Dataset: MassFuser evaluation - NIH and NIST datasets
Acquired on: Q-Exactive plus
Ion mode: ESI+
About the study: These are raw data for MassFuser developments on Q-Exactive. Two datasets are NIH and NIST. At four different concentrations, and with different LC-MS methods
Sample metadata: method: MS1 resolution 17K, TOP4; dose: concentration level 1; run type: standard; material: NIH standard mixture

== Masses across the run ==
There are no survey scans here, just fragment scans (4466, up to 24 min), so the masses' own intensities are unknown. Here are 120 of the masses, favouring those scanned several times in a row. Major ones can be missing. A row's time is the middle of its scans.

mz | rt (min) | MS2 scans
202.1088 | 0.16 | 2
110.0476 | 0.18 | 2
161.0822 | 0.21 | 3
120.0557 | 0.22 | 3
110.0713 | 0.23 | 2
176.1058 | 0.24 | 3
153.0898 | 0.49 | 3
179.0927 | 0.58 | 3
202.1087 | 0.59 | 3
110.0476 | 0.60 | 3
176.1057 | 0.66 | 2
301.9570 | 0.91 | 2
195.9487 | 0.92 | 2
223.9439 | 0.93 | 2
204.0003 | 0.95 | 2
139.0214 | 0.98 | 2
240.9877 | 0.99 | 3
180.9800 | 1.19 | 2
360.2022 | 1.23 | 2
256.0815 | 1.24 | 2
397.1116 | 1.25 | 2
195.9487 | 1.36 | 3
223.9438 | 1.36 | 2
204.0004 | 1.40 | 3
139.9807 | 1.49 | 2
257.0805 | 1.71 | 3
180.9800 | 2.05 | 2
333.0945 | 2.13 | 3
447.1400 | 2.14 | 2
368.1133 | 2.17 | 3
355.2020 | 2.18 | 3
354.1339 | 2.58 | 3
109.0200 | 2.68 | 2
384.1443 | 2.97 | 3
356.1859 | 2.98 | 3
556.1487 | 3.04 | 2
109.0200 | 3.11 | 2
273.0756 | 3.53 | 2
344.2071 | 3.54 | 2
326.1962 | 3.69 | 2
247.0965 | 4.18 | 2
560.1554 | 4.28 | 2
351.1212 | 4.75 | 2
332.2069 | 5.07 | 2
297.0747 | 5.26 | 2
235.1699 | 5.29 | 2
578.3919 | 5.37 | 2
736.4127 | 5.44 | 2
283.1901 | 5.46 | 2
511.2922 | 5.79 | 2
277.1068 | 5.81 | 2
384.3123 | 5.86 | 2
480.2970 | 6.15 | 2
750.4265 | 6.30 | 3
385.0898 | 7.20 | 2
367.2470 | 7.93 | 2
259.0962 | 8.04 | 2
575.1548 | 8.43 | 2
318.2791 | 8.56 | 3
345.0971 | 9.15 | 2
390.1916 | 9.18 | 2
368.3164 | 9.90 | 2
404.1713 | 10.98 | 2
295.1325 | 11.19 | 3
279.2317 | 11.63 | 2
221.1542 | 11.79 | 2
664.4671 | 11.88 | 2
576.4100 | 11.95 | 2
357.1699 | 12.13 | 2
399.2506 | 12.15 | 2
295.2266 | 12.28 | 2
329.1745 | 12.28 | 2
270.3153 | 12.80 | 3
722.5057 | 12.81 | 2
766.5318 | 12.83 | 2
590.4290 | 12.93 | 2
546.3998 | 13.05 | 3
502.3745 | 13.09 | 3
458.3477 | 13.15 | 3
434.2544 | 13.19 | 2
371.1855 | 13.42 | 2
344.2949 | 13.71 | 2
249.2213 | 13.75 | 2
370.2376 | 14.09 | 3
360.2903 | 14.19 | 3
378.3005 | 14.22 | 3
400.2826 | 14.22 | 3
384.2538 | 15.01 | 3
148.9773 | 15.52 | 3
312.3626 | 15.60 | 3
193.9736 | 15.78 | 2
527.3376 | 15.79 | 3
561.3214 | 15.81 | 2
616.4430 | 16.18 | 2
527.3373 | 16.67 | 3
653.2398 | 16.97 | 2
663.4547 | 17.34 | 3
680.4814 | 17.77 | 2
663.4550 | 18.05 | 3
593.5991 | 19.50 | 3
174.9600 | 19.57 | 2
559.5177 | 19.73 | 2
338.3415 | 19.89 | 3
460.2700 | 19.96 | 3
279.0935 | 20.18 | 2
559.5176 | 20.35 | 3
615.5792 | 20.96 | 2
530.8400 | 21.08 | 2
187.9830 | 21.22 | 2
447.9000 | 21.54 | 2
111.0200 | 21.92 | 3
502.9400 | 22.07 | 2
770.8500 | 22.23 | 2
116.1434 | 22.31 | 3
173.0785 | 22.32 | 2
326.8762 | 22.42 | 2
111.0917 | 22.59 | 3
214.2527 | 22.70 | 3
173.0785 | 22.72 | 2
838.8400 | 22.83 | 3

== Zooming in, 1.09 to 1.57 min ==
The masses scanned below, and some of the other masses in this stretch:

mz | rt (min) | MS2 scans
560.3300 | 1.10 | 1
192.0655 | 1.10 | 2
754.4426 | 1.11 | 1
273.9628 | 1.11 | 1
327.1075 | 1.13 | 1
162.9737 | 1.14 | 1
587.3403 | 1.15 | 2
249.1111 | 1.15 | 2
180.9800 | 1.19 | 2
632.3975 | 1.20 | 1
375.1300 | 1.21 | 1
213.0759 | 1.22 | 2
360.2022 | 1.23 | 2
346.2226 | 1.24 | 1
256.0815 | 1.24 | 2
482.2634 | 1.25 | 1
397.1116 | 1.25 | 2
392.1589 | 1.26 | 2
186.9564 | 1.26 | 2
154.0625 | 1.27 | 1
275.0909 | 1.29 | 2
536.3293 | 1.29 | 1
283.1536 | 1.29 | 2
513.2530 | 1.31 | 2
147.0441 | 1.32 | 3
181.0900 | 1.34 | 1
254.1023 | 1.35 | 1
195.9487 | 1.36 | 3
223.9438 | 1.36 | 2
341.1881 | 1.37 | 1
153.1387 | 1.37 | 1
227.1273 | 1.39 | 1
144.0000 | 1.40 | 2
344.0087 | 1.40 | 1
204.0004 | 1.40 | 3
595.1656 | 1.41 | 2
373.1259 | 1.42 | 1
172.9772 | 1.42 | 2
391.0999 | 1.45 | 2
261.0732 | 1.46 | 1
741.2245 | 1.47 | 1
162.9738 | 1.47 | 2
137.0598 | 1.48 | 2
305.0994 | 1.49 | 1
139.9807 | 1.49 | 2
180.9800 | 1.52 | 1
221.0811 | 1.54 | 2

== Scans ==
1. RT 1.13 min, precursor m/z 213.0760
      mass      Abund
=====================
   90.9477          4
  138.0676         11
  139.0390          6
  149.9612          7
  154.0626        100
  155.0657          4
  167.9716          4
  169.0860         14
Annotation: Putatively 3,4,5-Trimethoxybenzoic acid (C10H12O5, [M+H]+): COc1cc(C(=O)O)cc(OC)c1OC.
Peak formulas, by exact mass:
169.0860 C9H13O3+
154.0626 C8H10O3+•
139.0390 C7H7O3+
138.0676 C8H10O2+•

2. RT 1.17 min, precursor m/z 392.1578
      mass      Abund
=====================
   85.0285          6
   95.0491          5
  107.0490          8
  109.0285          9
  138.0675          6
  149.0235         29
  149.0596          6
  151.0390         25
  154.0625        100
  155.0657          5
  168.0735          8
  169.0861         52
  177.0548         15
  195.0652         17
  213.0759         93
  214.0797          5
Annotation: Tentatively 1-O-(3,4,5-Trimethoxybenzoyl)-b-D-glucopyranoside, COc1cc(C(=O)OC2OC(CO)C(O)C(O)C2O)cc(OC)c1OC or a related isomer (C16H22O10, [M+NH4]+). Class: Tannins.
Peak formulas, by exact mass:
213.0759 C10H13O5+
195.0652 C10H11O4+
177.0548 C10H9O3+
169.0861 C9H13O3+
154.0625 C8H10O3+•
151.0390 C8H7O3+
149.0596 C9H9O2+
149.0235 C8H5O3+
109.0285 C6H5O2+
107.0490 C7H7O+
95.0491 C6H7O+
85.0285 C4H5O2+

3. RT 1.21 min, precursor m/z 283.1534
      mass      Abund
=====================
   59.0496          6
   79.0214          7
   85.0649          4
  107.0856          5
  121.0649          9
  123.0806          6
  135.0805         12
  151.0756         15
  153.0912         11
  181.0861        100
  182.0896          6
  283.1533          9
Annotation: Ion formula C15H23O5+; adduct and structure open.
Peak formulas, by exact mass:
283.1533 C15H23O5+ precursor
181.0861 C10H13O3+
153.0912 C9H13O2+
151.0756 C9H11O2+
135.0805 C9H11O+
123.0806 C8H11O+
121.0649 C8H9O+
107.0856 C8H11+
85.0649 C5H9O+
59.0496 C3H7O+

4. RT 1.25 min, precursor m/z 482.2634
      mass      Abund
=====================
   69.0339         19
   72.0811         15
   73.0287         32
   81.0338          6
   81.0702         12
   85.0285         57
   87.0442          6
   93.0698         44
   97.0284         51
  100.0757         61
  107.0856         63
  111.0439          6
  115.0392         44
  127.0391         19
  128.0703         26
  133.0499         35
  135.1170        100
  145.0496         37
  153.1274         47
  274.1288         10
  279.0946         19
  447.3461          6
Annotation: By mass alone: 153.1274 C10H17O+, 135.1170 C10H15+, 127.0391 C6H7O3+, 115.0392 C5H7O3+, 107.0856 C8H11+, 100.0757 C5H10NO+, 97.0284 C5H5O2+, 93.0698 C7H9+, 87.0442 C4H7O2+, 85.0285 C4H5O2+, 81.0702 C6H9+, 81.0338 C5H5O+, 73.0287 C3H5O2+, 72.0811 C4H10N+, 69.0339 C4H5O+. No confident formula. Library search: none.

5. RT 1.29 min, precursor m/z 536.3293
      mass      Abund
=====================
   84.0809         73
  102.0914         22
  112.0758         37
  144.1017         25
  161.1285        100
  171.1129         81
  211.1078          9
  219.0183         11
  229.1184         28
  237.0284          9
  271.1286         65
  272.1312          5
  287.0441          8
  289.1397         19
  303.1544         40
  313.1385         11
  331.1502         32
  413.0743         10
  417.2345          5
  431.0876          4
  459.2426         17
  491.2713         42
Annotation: Losses from the precursor: C2H7N to 491.2713. By mass alone: 171.1129 C8H15N2O2+, 161.1285 C7H17N2O2+, 112.0758 C6H10NO+, 102.0914 C5H12NO+, 84.0809 C5H10N+. Often a marker: 84.0809 (lysine or pipecolate immonium); isomers are possible. Candidate ion formulas, none certain: C23H46N5O9+, score 0.17. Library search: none.

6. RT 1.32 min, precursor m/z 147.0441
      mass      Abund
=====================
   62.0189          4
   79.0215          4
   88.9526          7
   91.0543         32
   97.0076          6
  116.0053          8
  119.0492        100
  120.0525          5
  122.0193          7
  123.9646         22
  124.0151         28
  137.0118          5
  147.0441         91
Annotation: Ion formula C9H7O2+; adduct and structure open.
Peak formulas, by exact mass:
147.0441 C9H7O2+ precursor
119.0492 C8H7O+
91.0543 C7H7+

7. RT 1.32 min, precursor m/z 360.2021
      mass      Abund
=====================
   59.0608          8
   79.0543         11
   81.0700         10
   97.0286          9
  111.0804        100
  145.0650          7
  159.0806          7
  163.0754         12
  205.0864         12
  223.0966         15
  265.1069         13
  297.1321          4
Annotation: Likely formula C17H26O7 ([M+NH4]+, ion C17H30NO7+).
Peak formulas, by exact mass:
297.1321 C15H21O6+
265.1069 C14H17O5+
163.0754 C10H11O2+
159.0806 C11H11O+
145.0650 C10H9O+
111.0804 C7H11O+
97.0286 C5H5O2+
81.0700 C6H9+
79.0543 C6H7+

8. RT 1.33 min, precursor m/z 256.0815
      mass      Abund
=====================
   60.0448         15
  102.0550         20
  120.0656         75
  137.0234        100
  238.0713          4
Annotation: C11H13NO6, seen as [M+H]+. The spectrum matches methyl 2-[(2,3-dihydroxybenzoyl)amino]-3-hydroxypropanoate, COC(=O)C(CO)N=C(O)c1cccc(O)c1O (MSI level 2).
Peak formulas, by exact mass:
238.0713 C11H12NO5+
137.0234 C7H5O3+
120.0656 C4H10NO3+
102.0550 C4H8NO2+
60.0448 C2H6NO+

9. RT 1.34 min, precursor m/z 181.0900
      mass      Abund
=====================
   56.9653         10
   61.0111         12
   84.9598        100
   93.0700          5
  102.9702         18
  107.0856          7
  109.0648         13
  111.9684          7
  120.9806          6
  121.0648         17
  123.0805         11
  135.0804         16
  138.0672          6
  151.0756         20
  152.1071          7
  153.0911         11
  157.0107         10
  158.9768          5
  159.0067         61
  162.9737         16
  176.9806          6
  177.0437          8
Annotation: No confident formula. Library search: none.

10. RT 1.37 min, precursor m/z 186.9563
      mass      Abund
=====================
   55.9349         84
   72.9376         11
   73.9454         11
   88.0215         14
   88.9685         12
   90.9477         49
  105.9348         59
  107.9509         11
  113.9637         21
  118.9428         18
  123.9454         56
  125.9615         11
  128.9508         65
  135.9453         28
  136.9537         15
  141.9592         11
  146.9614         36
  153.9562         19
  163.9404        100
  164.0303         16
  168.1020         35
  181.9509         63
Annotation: Reads as inorganic or metal-containing ion.

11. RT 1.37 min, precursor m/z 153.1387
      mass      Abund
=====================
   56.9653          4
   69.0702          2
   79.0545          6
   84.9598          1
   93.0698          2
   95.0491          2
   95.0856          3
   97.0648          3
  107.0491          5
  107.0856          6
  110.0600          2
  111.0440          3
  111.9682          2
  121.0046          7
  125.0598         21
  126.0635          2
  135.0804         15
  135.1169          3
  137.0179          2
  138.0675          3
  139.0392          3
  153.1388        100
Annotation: Tentative composition C9H17N2+.

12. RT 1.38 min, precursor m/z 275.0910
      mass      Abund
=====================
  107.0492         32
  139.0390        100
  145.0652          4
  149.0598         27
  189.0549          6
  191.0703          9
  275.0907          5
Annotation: Formula C15H14O5, ion [M+H]+. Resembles Afzelechin (Oc1ccc(C2Oc3cc(O)cc(O)c3CC2O)cc1) but not peak for peak; possibly an isomer.
Peak formulas, by exact mass:
275.0907 C15H15O5+ precursor
191.0703 C11H11O3+
149.0598 C9H9O2+
145.0652 C10H9O+
139.0390 C7H7O3+
107.0492 C7H7O+

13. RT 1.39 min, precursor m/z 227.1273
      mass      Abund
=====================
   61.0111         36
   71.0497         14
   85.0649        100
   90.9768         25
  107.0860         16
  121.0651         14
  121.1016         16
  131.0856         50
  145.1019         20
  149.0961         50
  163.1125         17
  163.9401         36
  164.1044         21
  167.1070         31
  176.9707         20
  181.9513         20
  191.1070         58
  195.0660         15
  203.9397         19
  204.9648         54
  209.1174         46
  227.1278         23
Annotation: Likely formula C12H18O4 ([M+H]+, ion C12H19O4+).
Peak formulas, by exact mass:
227.1278 C12H19O4+ precursor
209.1174 C12H17O3+
191.1070 C12H15O2+
167.1070 C10H15O2+
163.1125 C11H15O+
149.0961 C10H13O+
145.1019 C11H13+
131.0856 C10H11+
121.1016 C9H13+
121.0651 C8H9O+
107.0860 C8H11+
85.0649 C5H9O+
71.0497 C4H7O+
Candidates for C12H18O4 [M+H]+, with the chance of each:
12-hydroxyjasmonic acid, O=C(O)CC1CCC(=O)C1CC=CCCO, p=13%
5-[2-(5-acetyloxolan-2-yl)ethyl]oxolan-2-one, CC(=O)C1CCC(CCC2CCC(=O)O2)O1, p=3%
something else, p=84%

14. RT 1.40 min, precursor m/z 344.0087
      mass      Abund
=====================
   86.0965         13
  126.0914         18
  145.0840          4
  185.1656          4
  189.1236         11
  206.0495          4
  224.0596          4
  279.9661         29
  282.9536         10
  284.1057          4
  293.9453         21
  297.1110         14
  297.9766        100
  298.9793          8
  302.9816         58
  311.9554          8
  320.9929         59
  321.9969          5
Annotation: By mass alone: 126.0914 C7H12NO+, 86.0965 C5H12N+. No confident formula. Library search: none.

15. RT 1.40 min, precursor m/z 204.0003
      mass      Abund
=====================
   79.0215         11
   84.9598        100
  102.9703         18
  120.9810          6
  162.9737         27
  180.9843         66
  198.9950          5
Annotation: Reads as inorganic or metal-containing ion.

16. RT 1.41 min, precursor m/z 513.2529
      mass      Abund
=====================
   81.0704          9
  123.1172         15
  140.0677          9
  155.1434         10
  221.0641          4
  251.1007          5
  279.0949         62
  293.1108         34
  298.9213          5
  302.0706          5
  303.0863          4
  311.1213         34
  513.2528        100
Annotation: Likely formula C21H38N4O9 ([M+Na]+, ion C21H38N4NaO9+). Class: Fatty Acyls.
Peak formulas, by exact mass:
513.2528 C21H38N4NaO9+ precursor
251.1007 C10H16N2NaO4+
155.1434 C10H19O+
123.1172 C9H15+
81.0704 C6H9+
Candidates for C21H38N4O9 [M+Na]+, with the chance of each:
COC(=O)C(O)(CC(=O)NCCCCCN(O)C(C)=O)CC(=O)NCCCCCN(O)C(C)=O (in silico), p=18%
something else, p=82%

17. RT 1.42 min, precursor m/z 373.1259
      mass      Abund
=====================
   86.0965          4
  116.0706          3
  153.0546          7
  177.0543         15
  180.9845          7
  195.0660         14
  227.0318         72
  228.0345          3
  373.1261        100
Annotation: Tentative composition C18H22NaO7+.
Peak formulas, by exact mass:
373.1261 C18H22NaO7+ precursor
227.0318 C11H8NaO4+
195.0660 C10H11O4+
177.0543 C10H9O3+
153.0546 C8H9O3+

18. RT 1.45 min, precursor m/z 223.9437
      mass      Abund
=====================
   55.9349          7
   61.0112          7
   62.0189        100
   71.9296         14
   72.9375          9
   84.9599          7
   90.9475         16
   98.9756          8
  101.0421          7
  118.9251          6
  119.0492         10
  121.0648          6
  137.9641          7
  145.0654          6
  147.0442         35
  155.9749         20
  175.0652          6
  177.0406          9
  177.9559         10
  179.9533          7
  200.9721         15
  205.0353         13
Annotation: Reads as inorganic or metal-containing ion. A better scan would help confirm this.

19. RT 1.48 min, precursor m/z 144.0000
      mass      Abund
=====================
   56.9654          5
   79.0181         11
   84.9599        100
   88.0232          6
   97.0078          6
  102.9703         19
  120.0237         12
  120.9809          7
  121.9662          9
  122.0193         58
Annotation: Reads as inorganic or metal-containing ion.

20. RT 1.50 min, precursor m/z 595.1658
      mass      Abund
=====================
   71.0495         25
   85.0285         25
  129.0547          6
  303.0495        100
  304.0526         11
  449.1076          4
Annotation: Neutral formula C27H30O15 ([M+H]+); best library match Quercetin-3,7-O-alpha-L-dirhamnopyranoside, SMILES CC1OC(Oc2cc(O)c3c(=O)c(OC4OC(C)C(O)C(O)C4O)c(-c4ccc(O)c(O)c4)oc3c2)C(O)C(O)C1O. A positional isomer or stereoisomer could give the same spectrum.
Peak formulas, by exact mass:
303.0495 C15H11O7+
129.0547 C6H9O3+
85.0285 C4H5O2+
71.0495 C4H7O+

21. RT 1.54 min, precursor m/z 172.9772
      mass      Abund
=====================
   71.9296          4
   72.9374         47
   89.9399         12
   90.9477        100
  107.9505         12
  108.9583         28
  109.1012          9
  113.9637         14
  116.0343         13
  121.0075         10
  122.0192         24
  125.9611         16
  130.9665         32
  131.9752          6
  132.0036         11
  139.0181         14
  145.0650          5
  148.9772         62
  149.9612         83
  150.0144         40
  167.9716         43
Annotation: Reads as inorganic or metal-containing ion.

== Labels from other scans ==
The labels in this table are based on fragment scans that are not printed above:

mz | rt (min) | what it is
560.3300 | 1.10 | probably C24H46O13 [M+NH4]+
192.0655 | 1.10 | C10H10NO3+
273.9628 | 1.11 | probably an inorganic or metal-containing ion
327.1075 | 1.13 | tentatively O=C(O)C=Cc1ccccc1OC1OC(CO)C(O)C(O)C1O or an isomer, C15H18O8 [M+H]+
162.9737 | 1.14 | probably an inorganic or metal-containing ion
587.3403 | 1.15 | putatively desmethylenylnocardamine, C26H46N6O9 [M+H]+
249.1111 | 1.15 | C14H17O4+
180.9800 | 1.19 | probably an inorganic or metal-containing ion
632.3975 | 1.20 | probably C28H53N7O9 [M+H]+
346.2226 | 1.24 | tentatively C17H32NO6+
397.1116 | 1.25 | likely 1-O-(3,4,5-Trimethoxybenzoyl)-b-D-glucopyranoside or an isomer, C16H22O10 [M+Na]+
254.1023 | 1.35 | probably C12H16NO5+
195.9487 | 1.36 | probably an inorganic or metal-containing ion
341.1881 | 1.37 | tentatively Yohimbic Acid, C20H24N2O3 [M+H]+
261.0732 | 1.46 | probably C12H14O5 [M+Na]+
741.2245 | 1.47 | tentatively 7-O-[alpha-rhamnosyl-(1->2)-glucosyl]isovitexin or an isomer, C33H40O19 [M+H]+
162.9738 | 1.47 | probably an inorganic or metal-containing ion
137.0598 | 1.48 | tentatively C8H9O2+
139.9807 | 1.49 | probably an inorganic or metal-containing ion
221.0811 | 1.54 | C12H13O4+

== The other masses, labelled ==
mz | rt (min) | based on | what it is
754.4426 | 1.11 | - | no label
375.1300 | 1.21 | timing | probably [M+H]+ of the molecule that gives 397.1116 (C16H22O10)
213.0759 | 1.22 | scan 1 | putatively 3,4,5-Trimethoxybenzoic acid, C10H12O5 [M+H]+
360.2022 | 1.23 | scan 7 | probably C17H26O7 [M+NH4]+
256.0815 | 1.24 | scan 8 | putatively methyl 2-[(2,3-dihydroxybenzoyl)amino]-3-hydroxypropanoate, C11H13NO6 [M+H]+
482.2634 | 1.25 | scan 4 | no label
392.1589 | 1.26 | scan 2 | tentatively 1-O-(3,4,5-Trimethoxybenzoyl)-b-D-glucopyranoside or an isomer, C16H22O10 [M+NH4]+
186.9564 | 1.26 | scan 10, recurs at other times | probably an inorganic or metal-containing ion (perhaps background, or a peak's tail)
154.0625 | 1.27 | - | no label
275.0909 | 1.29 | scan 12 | tentatively Afzelechin or an isomer, C15H14O5 [M+H]+
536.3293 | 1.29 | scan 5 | no label
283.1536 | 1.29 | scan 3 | C15H23O5+
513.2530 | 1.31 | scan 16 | probably C21H38N4O9 [M+Na]+
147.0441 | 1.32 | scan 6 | C9H7O2+
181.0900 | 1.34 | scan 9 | no label
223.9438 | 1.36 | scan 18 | probably an inorganic or metal-containing ion
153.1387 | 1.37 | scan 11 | tentatively C9H17N2+
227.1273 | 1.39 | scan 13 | probably C12H18O4 [M+H]+
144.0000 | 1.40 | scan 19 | probably an inorganic or metal-containing ion
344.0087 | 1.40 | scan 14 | no label
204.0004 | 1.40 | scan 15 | probably an inorganic or metal-containing ion
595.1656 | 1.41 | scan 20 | putatively Quercetin-3,7-O-alpha-L-dirhamnopyranoside or an isomer, C27H30O15 [M+H]+
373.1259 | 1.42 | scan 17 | tentatively C18H22NaO7+
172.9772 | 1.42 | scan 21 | probably an inorganic or metal-containing ion
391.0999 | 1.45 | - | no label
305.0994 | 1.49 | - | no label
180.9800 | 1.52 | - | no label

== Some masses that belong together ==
- At 1.25 min, 2 masses probably come from one molecule, likely 1-O-(3,4,5-Trimethoxybenzoyl)-b-D-glucopyranoside or an isomer (C16H22O10): 397.1116 [M+Na]+ and 375.1300 [M+H]+.